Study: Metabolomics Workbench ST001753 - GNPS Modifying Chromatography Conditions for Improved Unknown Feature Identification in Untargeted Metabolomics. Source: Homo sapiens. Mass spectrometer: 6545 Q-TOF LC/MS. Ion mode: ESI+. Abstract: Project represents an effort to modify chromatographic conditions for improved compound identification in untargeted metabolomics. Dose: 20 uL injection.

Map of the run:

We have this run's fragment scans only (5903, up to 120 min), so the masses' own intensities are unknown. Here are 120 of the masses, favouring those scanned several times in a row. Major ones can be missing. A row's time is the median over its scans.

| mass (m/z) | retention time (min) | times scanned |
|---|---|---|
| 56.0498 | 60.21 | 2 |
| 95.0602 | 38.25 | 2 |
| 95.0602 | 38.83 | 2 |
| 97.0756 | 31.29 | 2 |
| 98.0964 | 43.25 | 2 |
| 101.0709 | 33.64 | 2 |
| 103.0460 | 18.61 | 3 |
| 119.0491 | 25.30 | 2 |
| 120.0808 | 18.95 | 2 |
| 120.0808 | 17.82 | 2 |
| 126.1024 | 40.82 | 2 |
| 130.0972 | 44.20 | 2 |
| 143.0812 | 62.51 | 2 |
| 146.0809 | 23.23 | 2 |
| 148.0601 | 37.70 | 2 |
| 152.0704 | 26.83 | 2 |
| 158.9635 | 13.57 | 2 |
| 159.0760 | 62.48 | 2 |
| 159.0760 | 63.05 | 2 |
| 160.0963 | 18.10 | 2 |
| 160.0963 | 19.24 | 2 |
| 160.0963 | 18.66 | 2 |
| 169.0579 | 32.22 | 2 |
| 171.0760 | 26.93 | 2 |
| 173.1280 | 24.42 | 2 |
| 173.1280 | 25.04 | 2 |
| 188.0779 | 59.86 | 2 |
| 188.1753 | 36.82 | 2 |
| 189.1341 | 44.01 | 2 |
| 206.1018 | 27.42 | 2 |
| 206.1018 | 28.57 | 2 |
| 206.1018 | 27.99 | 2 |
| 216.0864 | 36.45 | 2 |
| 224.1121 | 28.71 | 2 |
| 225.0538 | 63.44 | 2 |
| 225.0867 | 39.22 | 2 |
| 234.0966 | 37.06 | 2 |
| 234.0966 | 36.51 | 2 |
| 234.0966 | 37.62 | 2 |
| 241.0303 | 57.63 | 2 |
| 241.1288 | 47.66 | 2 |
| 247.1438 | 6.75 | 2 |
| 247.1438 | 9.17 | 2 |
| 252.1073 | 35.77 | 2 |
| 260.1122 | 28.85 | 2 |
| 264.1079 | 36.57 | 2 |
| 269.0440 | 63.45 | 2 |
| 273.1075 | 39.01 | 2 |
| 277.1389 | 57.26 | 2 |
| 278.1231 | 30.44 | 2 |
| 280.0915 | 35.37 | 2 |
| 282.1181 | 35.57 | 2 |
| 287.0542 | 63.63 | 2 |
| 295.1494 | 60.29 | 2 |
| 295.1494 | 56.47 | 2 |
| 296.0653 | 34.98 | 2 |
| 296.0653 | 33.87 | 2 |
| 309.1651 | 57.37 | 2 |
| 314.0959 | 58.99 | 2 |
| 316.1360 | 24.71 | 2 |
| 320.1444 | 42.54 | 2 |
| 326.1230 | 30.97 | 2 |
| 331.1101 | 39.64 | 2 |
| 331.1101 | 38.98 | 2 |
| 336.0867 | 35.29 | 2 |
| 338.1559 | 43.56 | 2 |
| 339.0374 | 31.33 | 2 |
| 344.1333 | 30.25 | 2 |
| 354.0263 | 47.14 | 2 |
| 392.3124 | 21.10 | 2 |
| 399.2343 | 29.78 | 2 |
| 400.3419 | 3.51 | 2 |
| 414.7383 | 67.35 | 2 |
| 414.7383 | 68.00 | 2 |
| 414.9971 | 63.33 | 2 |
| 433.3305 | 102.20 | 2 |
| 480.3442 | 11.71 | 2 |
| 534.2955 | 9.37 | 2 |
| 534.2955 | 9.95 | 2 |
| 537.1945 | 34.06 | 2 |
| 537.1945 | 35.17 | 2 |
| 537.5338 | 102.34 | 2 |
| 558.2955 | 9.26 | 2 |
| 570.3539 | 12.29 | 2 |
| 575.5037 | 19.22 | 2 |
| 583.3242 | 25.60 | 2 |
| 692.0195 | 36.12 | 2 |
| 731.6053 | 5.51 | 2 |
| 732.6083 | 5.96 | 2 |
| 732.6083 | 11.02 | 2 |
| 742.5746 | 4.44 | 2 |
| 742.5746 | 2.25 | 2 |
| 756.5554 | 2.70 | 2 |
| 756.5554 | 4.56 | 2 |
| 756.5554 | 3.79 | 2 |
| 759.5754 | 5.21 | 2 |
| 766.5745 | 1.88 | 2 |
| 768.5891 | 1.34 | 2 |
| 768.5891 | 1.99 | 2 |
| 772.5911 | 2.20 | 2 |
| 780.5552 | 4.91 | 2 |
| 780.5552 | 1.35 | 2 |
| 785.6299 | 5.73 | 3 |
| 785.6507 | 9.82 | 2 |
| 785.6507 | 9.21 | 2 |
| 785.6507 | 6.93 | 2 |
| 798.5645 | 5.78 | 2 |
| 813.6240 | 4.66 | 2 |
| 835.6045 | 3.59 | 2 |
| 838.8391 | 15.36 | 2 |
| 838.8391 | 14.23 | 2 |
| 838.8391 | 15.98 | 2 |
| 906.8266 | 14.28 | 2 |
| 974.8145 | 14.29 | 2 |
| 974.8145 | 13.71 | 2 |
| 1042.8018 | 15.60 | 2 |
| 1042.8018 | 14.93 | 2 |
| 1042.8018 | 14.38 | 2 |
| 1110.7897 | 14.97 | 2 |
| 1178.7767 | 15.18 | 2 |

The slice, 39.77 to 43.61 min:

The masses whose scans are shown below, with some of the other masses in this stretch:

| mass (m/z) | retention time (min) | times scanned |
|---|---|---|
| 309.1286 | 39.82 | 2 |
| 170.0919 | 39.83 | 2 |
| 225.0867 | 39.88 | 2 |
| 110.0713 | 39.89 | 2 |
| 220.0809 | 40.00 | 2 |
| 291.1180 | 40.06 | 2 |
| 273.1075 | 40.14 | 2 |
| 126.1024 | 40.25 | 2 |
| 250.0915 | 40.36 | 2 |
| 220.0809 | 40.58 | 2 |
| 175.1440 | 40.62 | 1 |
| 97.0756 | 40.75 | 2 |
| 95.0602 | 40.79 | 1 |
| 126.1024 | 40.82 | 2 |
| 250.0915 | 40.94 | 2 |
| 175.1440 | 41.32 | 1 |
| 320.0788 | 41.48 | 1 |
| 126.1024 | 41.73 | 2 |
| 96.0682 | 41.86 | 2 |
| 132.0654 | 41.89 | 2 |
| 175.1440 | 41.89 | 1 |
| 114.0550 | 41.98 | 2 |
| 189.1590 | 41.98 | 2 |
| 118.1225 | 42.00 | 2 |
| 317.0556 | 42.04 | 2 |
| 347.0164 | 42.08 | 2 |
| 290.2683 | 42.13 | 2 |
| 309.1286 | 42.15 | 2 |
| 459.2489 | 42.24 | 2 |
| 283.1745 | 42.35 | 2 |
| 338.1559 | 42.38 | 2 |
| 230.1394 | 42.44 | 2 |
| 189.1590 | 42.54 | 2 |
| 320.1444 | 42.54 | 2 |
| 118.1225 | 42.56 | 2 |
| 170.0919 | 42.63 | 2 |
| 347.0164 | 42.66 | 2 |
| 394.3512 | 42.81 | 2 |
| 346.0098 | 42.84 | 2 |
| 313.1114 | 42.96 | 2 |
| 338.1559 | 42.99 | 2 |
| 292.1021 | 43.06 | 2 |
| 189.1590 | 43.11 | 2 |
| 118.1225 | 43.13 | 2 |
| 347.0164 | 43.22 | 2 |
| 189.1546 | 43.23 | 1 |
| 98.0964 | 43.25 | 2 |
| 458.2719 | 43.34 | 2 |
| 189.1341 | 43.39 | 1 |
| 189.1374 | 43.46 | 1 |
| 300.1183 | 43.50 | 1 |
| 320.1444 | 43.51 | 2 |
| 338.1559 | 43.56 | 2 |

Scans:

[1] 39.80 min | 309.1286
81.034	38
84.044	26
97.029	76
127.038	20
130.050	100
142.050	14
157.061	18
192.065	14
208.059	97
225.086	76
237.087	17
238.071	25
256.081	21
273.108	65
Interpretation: Likely formula C11H20N2O8 ([M+H]+, ion C11H21N2O8+). Confidence 0.99. Likely class: Carboxylic acids and derivatives.
Candidates for C11H20N2O8 [M+H]+, with the chance of each:
- NC(=O)CCC(NCC(=O)C(O)C(O)C(O)CO)C(=O)O (0.45)
- NC(=O)CCC(NC(C=O)C(O)C(O)C(O)CO)C(=O)O (in silico) (0.03)
- none of these (0.52)
Peak assignments:
- 81.034 C5H5O+
- 84.044 C4H6NO+
- 97.029 C5H5O2+
- 127.038 C6H7O3+
- 130.050 C5H8NO3+
- 142.050 C6H8NO3+
- 157.061 C6H9N2O3+
- 192.065 C10H10NO3+
- 208.059 C10H10NO4+
- 225.086 C10H13N2O4+
- 237.087 C11H13N2O4+
- 238.071 C11H12NO5+
- 256.081 C11H14NO6+ loss of 2 H2O + NH3
- 273.108 C11H17N2O6+ loss of 2 H2O

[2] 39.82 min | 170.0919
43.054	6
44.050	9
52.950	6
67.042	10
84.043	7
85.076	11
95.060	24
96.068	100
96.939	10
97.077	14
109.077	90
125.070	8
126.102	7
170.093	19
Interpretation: C7H11N3O2, seen as [M+H]+. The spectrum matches 3-methylhistidine, Cn1cncc1CC(N)C(=O)O (MSI level 2). Ambiguous: 1-Methyl-L-histidine (Cn1cnc(CC(N)C(=O)O)c1) fits too. (Carboxylic acids and derivatives).
Peak assignments:
- 85.076 C4H9N2+ loss of C3H3NO2
- 95.060 C5H7N2+ loss of C2H5NO2
- 97.077 C5H9N2+ loss of C2H3NO2
- 109.077 C6H9N2+ loss of CH3NO2
- 125.070 C6H9N2O+ loss of CH3NO
- 126.102 C6H12N3+ loss of CO2
- 170.093 C7H12N3O2+ precursor

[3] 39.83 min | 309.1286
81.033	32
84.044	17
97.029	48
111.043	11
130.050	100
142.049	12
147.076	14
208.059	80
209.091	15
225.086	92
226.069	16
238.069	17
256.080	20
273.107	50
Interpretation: Likely formula C11H20N2O8 ([M+H]+, ion C11H21N2O8+). Confidence 0.99. Likely class: Carboxylic acids and derivatives.
Candidates for C11H20N2O8 [M+H]+, with the chance of each:
- NC(=O)CCC(NCC(=O)C(O)C(O)C(O)CO)C(=O)O (0.45)
- NC(=O)CCC(NC(C=O)C(O)C(O)C(O)CO)C(=O)O (in silico) (0.03)
- none of these (0.52)
Peak assignments:
- 81.033 C5H5O+
- 84.044 C4H6NO+
- 97.029 C5H5O2+
- 111.043 C6H7O2+
- 130.050 C5H8NO3+
- 142.049 C6H8NO3+
- 147.076 C5H11N2O3+
- 208.059 C10H10NO4+
- 209.091 C10H13N2O3+
- 225.086 C10H13N2O4+
- 226.069 C10H12NO5+
- 238.069 C11H12NO5+
- 256.080 C11H14NO6+ loss of 2 H2O + NH3
- 273.107 C11H17N2O6+ loss of 2 H2O

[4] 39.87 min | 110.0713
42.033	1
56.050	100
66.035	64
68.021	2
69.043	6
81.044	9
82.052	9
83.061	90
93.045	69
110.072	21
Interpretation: Likely formula C5H7N3 ([M+H]+, ion C5H8N3+). Confidence 0.87.
Candidates for C5H7N3 [M+H]+, with the chance of each:
- 2-(1H-imidazol-5-yl)ethenamine, NC=Cc1cnc[nH]1 (0.06)
- 3,4-diaminopyridine, N=c1cc[nH]cc1N (0.04)
- none of these (0.90)
Peak assignments:
- 56.050 C3H6N+ loss of C2H2N2
- 66.035 C4H4N+ loss of CH4N2
- 81.044 C4H5N2+ loss of CH3N
- 83.061 C4H7N2+ loss of HCN
- 93.045 C5H5N2+ loss of NH3
- 110.072 C5H8N3+ precursor

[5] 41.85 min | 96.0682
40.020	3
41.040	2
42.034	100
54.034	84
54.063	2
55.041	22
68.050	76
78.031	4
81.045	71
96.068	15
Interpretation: By mass alone: 81.045 C4H5N2+, 68.050 C4H6N+, 54.034 C3H4N+, 42.034 C2H4N+.

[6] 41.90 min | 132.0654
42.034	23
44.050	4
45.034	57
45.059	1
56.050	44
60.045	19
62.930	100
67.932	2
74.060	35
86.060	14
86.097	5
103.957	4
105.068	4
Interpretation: Likely formula C5H9NO3 ([M+H]+, ion C5H10NO3+). Confidence 0.93.
Candidates for C5H9NO3 [M+H]+, with the chance of each:
- 3-(2-hydroxyethyl)-1,3-oxazolidin-5-one, O=C1CN(CCO)CO1 (0.08)
- 3-(2-hydroxyethyl)-1,3-oxazolidin-4-one, O=C1COCN1CCO (0.05)
- none of these (0.87)
Peak assignments:
- 42.034 C2H4N+ loss of C3H6O3
- 45.034 C2H5O+ loss of C3H5NO2
- 56.050 C3H6N+ loss of C2H4O3
- 60.045 C2H6NO+ loss of C3H4O2
- 74.060 C3H8NO+ loss of C2H2O2
- 86.060 C4H8NO+ loss of CH2O2

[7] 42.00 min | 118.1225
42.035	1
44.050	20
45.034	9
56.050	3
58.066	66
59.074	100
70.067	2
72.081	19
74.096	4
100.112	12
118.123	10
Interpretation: [M+H]+ of C6H15NO, probably N,N-Diethylethanolamine, CCN(CC)CCO. Confidence 0.80. Likely class: Organonitrogen compounds.
Candidates for C6H15NO [M+H]+, with the chance of each:
- N,N-Diethylethanolamine, CCN(CC)CCO (0.80)
- none of these (0.20)
Peak assignments:
- 44.050 C2H6N+ loss of C4H10O
- 45.034 C2H5O+ loss of C4H11N
- 58.066 C3H8N+ loss of C3H8O
- 72.081 C4H10N+ loss of C2H6O
- 74.096 C4H12N+ loss of C2H4O
- 100.112 C6H14N+ loss of H2O
- 118.123 C6H16NO+ precursor

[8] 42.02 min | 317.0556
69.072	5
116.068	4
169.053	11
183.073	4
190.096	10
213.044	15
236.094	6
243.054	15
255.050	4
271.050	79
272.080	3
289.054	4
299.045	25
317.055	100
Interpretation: Candidate ion formulas, none certain: C13H14N2NaO4S+ 0.09. Precursor loses H2O to 299.045, CH2O2 to 271.050.

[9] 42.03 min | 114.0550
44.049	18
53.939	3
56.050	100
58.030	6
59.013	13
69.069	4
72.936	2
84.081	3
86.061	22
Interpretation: Likely formula C5H7NO2 ([M+H]+, ion C5H8NO2+). Confidence 0.86.
Candidates for C5H7NO2 [M+H]+, with the chance of each:
- N-Methylsuccinimide, CN1C(=O)CCC1=O (0.18)
- 2-ethylidene-1,3-oxazolidin-4-one, CC=C1NC(=O)CO1 (0.03)
- none of these (0.79)
Peak assignments:
- 44.049 C2H6N+ loss of C3H2O2
- 56.050 C3H6N+ loss of C2H2O2
- 59.013 C2H3O2+ loss of C3H5N
- 86.061 C4H8NO+ loss of CO

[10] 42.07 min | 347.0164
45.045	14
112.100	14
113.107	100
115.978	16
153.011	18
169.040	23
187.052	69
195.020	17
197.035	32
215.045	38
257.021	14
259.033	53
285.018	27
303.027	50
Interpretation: Precursor loses CO2 to 303.027. By mass alone: 113.107 C6H13N2+.

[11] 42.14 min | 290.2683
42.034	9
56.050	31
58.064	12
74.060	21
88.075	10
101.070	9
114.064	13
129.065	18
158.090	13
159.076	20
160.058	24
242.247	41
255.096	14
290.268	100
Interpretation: Tentative composition C16H36NO3+.

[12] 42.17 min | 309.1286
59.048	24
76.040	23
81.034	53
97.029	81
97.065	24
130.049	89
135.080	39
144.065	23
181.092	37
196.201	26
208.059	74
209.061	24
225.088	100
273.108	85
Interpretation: Tentative composition C11H21N2O8+. A better scan would help confirm this. Confidence 0.86.
Peak assignments:
- 59.048 C3H7O+
- 76.040 C2H6NO2+
- 81.034 C5H5O+
- 97.029 C5H5O2+
- 97.065 C6H9O+
- 130.049 C5H8NO3+
- 135.080 C9H11O+
- 144.065 C6H10NO3+
- 225.088 C10H13N2O4+
- 273.108 C11H17N2O6+ loss of 2 H2O

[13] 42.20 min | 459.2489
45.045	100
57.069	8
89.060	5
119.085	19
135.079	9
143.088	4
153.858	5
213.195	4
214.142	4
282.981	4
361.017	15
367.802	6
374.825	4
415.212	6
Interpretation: Candidate ion formulas, none certain: C25H35N2O6+ 0.16. By mass alone: 57.069 C4H9+.

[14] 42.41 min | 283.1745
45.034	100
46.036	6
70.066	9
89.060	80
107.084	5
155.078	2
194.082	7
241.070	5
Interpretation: [M+H]+ of C12H26O7; best candidate, uncertain: Hexaethylene glycol, OCCOCCOCCOCCOCCOCCO. Confidence 0.67. Likely class: Organooxygen compounds.
Candidates for C12H26O7 [M+H]+, with the chance of each:
- Hexaethylene glycol, OCCOCCOCCOCCOCCOCCO (0.67)
- none of these (0.33)
Peak assignments:
- 45.034 C2H5O+
- 89.060 C4H9O2+
- 107.084 C8H11+

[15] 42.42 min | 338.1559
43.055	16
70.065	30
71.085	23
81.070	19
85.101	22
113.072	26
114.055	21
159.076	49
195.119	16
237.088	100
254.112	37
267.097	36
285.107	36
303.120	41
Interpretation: Likely formula C12H23N3O8 ([M+H]+, ion C12H24N3O8+). Confidence 0.77.
Candidates for C12H23N3O8 [M+H]+, with the chance of each:
- NC(=O)NCCCC(NCC(=O)C(O)C(O)C(O)CO)C(=O)O (in silico) (0.11)
- NC(=O)NCCCC(NCC1(O)OC(CO)C(O)C1O)C(=O)O (in silico) (0.03)
- none of these (0.86)
Peak assignments:
- 43.055 C3H7+
- 70.065 C4H8N+
- 71.085 C5H11+
- 81.070 C6H9+
- 85.101 C6H13+
- 113.072 C5H9N2O+
- 114.055 C5H8NO2+
- 159.076 C6H11N2O3+
- 237.088 C11H13N2O4+
- 254.112 C11H16N3O4+
- 267.097 C12H15N2O5+
- 285.107 C12H17N2O6+ loss of 2 H2O + NH3
- 303.120 C12H19N2O7+ loss of H2O + NH3

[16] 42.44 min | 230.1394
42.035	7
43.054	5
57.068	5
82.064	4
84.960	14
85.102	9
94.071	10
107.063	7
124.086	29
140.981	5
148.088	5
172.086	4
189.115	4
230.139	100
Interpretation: Composition C12H16N5+; not identified further. Confidence 0.92. Likely class: Diazines. A better scan would help confirm this.
Peak assignments:
- 42.035 C2H4N+
- 43.054 C3H7+
- 82.064 C5H8N+
- 85.102 C6H13+
- 124.086 C6H10N3+
- 189.115 C10H13N4+ loss of C2H3N
- 230.139 C12H16N5+ precursor

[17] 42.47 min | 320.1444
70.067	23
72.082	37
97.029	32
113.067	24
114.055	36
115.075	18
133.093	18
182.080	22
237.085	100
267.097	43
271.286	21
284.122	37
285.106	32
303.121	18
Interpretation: Tentative composition C12H22N3O7+. Another ion of the same compound would help confirm this. Confidence 0.64.
Peak assignments:
- 72.082 C4H10N+
- 97.029 C5H5O2+
- 114.055 C5H8NO2+
- 115.075 C6H11O2+
- 182.080 C9H12NO3+
- 267.097 C12H15N2O5+ loss of 2 H2O + NH3
- 284.122 C12H18N3O5+ loss of 2 H2O
- 285.106 C12H17N2O6+ loss of H2O + NH3
- 303.121 C12H19N2O7+ loss of NH3

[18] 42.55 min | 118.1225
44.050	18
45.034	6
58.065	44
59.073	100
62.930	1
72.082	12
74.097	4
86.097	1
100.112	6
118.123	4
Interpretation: [M+H]+ of C6H15NO, probably N,N-Diethylethanolamine, CCN(CC)CCO. Confidence 0.80. Likely class: Organonitrogen compounds.
Candidates for C6H15NO [M+H]+, with the chance of each:
- N,N-Diethylethanolamine, CCN(CC)CCO (0.80)
- none of these (0.20)
Peak assignments:
- 44.050 C2H6N+ loss of C4H10O
- 45.034 C2H5O+ loss of C4H11N
- 58.065 C3H8N+ loss of C3H8O
- 72.082 C4H10N+ loss of C2H6O
- 74.097 C4H12N+ loss of C2H4O
- 100.112 C6H14N+ loss of H2O
- 118.123 C6H16NO+ precursor

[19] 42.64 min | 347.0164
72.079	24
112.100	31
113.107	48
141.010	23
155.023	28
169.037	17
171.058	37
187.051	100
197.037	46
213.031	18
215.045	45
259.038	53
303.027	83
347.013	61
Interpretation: Precursor loses CO2 to 303.027. By mass alone: 113.107 C6H13N2+.

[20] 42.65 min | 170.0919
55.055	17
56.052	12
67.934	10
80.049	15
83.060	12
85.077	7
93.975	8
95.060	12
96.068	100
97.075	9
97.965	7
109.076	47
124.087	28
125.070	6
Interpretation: [M+H]+ of C7H11N3O2; best candidate, uncertain: 3-methylhistidine, Cn1cncc1CC(N)C(=O)O. Confidence 0.56. Likely class: Carboxylic acids and derivatives.
Candidates for C7H11N3O2 [M+H]+, with the chance of each:
- 3-methylhistidine, Cn1cncc1CC(N)C(=O)O (0.56)
- 1-Methyl-L-histidine, Cn1cnc(CC(N)C(=O)O)c1 (0.19)
- none of these (0.25)
Peak assignments:
- 55.055 C4H7+
- 80.049 C5H6N+ loss of C2H6N2O2
- 83.060 C4H7N2+ loss of C3H5NO2
- 95.060 C5H7N2+ loss of C2H5NO2
- 97.075 C5H9N2+ loss of C2H3NO2
- 109.076 C6H9N2+ loss of CH3NO2
- 124.087 C6H10N3+ loss of CH2O2
- 125.070 C6H9N2O+ loss of CH3NO

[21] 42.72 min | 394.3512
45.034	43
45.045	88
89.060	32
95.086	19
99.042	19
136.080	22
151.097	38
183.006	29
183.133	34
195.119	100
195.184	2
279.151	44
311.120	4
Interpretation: Tentative composition C21H48NO5+. This spectrum alone may not be enough to confirm it.

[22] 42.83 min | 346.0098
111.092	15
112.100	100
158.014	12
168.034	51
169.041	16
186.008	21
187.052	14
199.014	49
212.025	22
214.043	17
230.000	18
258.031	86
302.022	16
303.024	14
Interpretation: Precursor loses CO2 to 302.022. By mass alone: 111.092 C6H11N2+.

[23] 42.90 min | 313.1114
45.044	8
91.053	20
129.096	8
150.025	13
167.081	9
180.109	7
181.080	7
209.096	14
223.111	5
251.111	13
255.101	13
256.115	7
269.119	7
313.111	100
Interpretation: Tentative composition C10H18N4NaO6+. A better scan would help confirm this.

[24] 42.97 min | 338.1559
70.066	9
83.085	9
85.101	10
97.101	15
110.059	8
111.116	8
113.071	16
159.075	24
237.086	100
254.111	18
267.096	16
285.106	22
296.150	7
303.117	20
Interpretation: Likely formula C12H23N3O8 ([M+H]+, ion C12H24N3O8+). Confidence 0.78.
Candidates for C12H23N3O8 [M+H]+, with the chance of each:
- NC(=O)NCCCC(NCC(=O)C(O)C(O)C(O)CO)C(=O)O (in silico) (0.11)
- NC(=O)NCCCC(NCC1(O)OC(CO)C(O)C1O)C(=O)O (in silico) (0.03)
- none of these (0.86)
Peak assignments:
- 70.066 C4H8N+
- 83.085 C6H11+
- 85.101 C6H13+
- 97.101 C7H13+
- 110.059 C6H8NO+
- 111.116 C8H15+
- 113.071 C5H9N2O+
- 159.075 C6H11N2O3+
- 237.086 C11H13N2O4+
- 267.096 C12H15N2O5+
- 285.106 C12H17N2O6+ loss of 2 H2O + NH3
- 303.117 C12H19N2O7+ loss of H2O + NH3

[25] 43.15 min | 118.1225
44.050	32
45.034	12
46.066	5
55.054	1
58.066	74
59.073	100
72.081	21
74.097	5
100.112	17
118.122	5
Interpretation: [M+H]+ of C6H15NO, probably N,N-Diethylethanolamine, CCN(CC)CCO. Confidence 0.80. Likely class: Organonitrogen compounds.
Candidates for C6H15NO [M+H]+, with the chance of each:
- N,N-Diethylethanolamine, CCN(CC)CCO (0.80)
- none of these (0.20)
Peak assignments:
- 44.050 C2H6N+ loss of C4H10O
- 45.034 C2H5O+ loss of C4H11N
- 46.066 C2H8N+ loss of C4H8O
- 58.066 C3H8N+ loss of C3H8O
- 72.081 C4H10N+ loss of C2H6O
- 74.097 C4H12N+ loss of C2H4O
- 100.112 C6H14N+ loss of H2O
- 118.122 C6H16NO+ precursor

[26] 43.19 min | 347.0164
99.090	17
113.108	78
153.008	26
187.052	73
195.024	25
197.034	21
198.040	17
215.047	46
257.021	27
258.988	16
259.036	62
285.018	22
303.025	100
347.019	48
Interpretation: Precursor loses CO2 to 303.025. By mass alone: 113.108 C6H13N2+.

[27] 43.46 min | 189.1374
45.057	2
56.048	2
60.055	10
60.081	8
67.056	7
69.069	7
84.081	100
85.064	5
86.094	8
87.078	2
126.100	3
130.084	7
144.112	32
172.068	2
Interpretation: By mass alone: 84.081 C5H10N+, 69.069 C5H9+, 60.081 C3H10N+.

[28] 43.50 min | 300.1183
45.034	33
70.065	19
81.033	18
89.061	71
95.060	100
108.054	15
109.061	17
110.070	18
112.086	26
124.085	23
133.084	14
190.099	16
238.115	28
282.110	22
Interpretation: Likely formula C12H17N3O6 ([M+H]+, ion C12H18N3O6+). A better scan would help confirm this. Confidence 0.73.
Peak assignments:
- 45.034 C2H5O+
- 70.065 C4H8N+
- 81.033 C5H5O+
- 89.061 C4H9O2+
- 95.060 C5H7N2+
- 109.061 C2H9N2O3+
- 112.086 C5H10N3+
- 282.110 C12H16N3O5+ loss of H2O

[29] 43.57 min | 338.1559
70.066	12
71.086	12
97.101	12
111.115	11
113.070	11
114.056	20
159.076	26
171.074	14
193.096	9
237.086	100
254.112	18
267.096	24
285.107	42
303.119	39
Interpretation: Likely formula C12H23N3O8 ([M+H]+, ion C12H24N3O8+). Confidence 0.78.
Candidates for C12H23N3O8 [M+H]+, with the chance of each:
- NC(=O)NCCCC(NCC(=O)C(O)C(O)C(O)CO)C(=O)O (in silico) (0.11)
- NC(=O)NCCCC(NCC1(O)OC(CO)C(O)C1O)C(=O)O (in silico) (0.03)
- none of these (0.86)
Peak assignments:
- 70.066 C4H8N+
- 71.086 C5H11+
- 97.101 C7H13+
- 113.070 C5H9N2O+
- 114.056 C5H8NO2+
- 159.076 C6H11N2O3+
- 193.096 C10H13N2O2+
- 237.086 C11H13N2O4+
- 254.112 C11H16N3O4+
- 267.096 C12H15N2O5+
- 285.107 C12H17N2O6+ loss of 2 H2O + NH3
- 303.119 C12H19N2O7+ loss of H2O + NH3

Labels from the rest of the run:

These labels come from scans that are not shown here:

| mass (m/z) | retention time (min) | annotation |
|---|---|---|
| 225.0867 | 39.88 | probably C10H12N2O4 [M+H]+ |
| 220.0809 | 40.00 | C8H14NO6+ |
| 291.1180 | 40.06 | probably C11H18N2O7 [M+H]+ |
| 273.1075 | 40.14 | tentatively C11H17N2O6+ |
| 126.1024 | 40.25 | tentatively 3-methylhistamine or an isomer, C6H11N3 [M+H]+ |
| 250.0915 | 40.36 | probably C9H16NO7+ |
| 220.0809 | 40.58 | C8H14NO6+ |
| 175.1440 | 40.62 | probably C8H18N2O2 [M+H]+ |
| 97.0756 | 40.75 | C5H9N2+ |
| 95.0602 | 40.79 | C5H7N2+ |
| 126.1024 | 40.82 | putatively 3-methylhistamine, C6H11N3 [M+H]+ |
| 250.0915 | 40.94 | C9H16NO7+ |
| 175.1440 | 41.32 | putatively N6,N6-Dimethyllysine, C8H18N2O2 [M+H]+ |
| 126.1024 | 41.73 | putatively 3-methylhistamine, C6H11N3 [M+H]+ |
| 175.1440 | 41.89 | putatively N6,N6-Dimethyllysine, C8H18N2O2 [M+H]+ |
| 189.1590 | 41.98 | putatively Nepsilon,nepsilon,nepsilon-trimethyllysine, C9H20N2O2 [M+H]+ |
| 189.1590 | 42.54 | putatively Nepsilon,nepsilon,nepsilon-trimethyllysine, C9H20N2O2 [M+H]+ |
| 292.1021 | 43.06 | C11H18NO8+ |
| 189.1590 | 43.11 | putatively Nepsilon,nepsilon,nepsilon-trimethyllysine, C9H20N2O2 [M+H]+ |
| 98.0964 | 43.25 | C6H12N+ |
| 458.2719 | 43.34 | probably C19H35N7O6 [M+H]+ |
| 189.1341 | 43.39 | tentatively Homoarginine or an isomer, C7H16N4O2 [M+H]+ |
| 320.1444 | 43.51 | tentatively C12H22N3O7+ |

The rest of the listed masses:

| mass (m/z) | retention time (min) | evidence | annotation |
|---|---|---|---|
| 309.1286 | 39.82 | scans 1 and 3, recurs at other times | probably C11H20N2O8 [M+H]+ (perhaps background, or a peak's tail) |
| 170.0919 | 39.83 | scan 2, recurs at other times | putatively 3-methylhistidine or an isomer, C7H11N3O2 [M+H]+ (perhaps background, or a peak's tail) |
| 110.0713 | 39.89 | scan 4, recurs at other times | probably C5H7N3 [M+H]+ (perhaps background, or a peak's tail) |
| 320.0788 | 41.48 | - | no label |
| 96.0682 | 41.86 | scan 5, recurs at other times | no label (perhaps background, or a peak's tail) |
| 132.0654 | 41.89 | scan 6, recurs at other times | probably C5H9NO3 [M+H]+ (perhaps background, or a peak's tail) |
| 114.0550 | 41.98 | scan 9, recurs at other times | probably C5H7NO2 [M+H]+ (perhaps background, or a peak's tail) |
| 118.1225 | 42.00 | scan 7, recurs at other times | likely N,N-Diethylethanolamine, C6H15NO [M+H]+, usually a lab contaminant (perhaps background, or a peak's tail) |
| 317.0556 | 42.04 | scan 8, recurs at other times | no label (perhaps background, or a peak's tail) |
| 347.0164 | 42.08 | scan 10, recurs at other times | no label (perhaps background, or a peak's tail) |
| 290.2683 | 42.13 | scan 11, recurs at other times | tentatively C16H36NO3+ (perhaps background, or a peak's tail) |
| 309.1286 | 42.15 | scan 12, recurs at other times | tentatively C11H21N2O8+ (perhaps background, or a peak's tail) |
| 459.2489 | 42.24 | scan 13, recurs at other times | no label (perhaps background, or a peak's tail) |
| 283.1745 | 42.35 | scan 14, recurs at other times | tentatively Hexaethylene glycol, C12H26O7 [M+H]+, usually a lab contaminant (perhaps background, or a peak's tail) |
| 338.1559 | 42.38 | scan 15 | probably C12H23N3O8 [M+H]+ |
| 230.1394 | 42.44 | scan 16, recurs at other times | probably C12H16N5+ (perhaps background, or a peak's tail) |
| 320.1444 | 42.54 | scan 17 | tentatively C12H22N3O7+ |
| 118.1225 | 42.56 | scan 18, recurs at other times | likely N,N-Diethylethanolamine, C6H15NO [M+H]+, usually a lab contaminant (perhaps background, or a peak's tail) |
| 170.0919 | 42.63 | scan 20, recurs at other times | tentatively 3-methylhistidine, C7H11N3O2 [M+H]+ (perhaps background, or a peak's tail) |
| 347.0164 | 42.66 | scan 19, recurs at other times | no label (perhaps background, or a peak's tail) |
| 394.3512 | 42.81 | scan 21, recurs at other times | tentatively C21H48NO5+ (perhaps background, or a peak's tail) |
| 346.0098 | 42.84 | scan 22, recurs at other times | no label (perhaps background, or a peak's tail) |
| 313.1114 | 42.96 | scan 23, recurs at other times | tentatively C10H18N4NaO6+ (perhaps background, or a peak's tail) |
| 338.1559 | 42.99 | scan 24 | probably C12H23N3O8 [M+H]+ |
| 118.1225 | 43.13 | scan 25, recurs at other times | likely N,N-Diethylethanolamine, C6H15NO [M+H]+, usually a lab contaminant (perhaps background, or a peak's tail) |
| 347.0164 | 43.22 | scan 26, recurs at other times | no label (perhaps background, or a peak's tail) |
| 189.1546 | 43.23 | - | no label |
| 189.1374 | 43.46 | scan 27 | no label |
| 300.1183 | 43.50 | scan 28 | probably C12H17N3O6 [M+H]+ |
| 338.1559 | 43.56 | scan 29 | probably C12H23N3O8 [M+H]+ |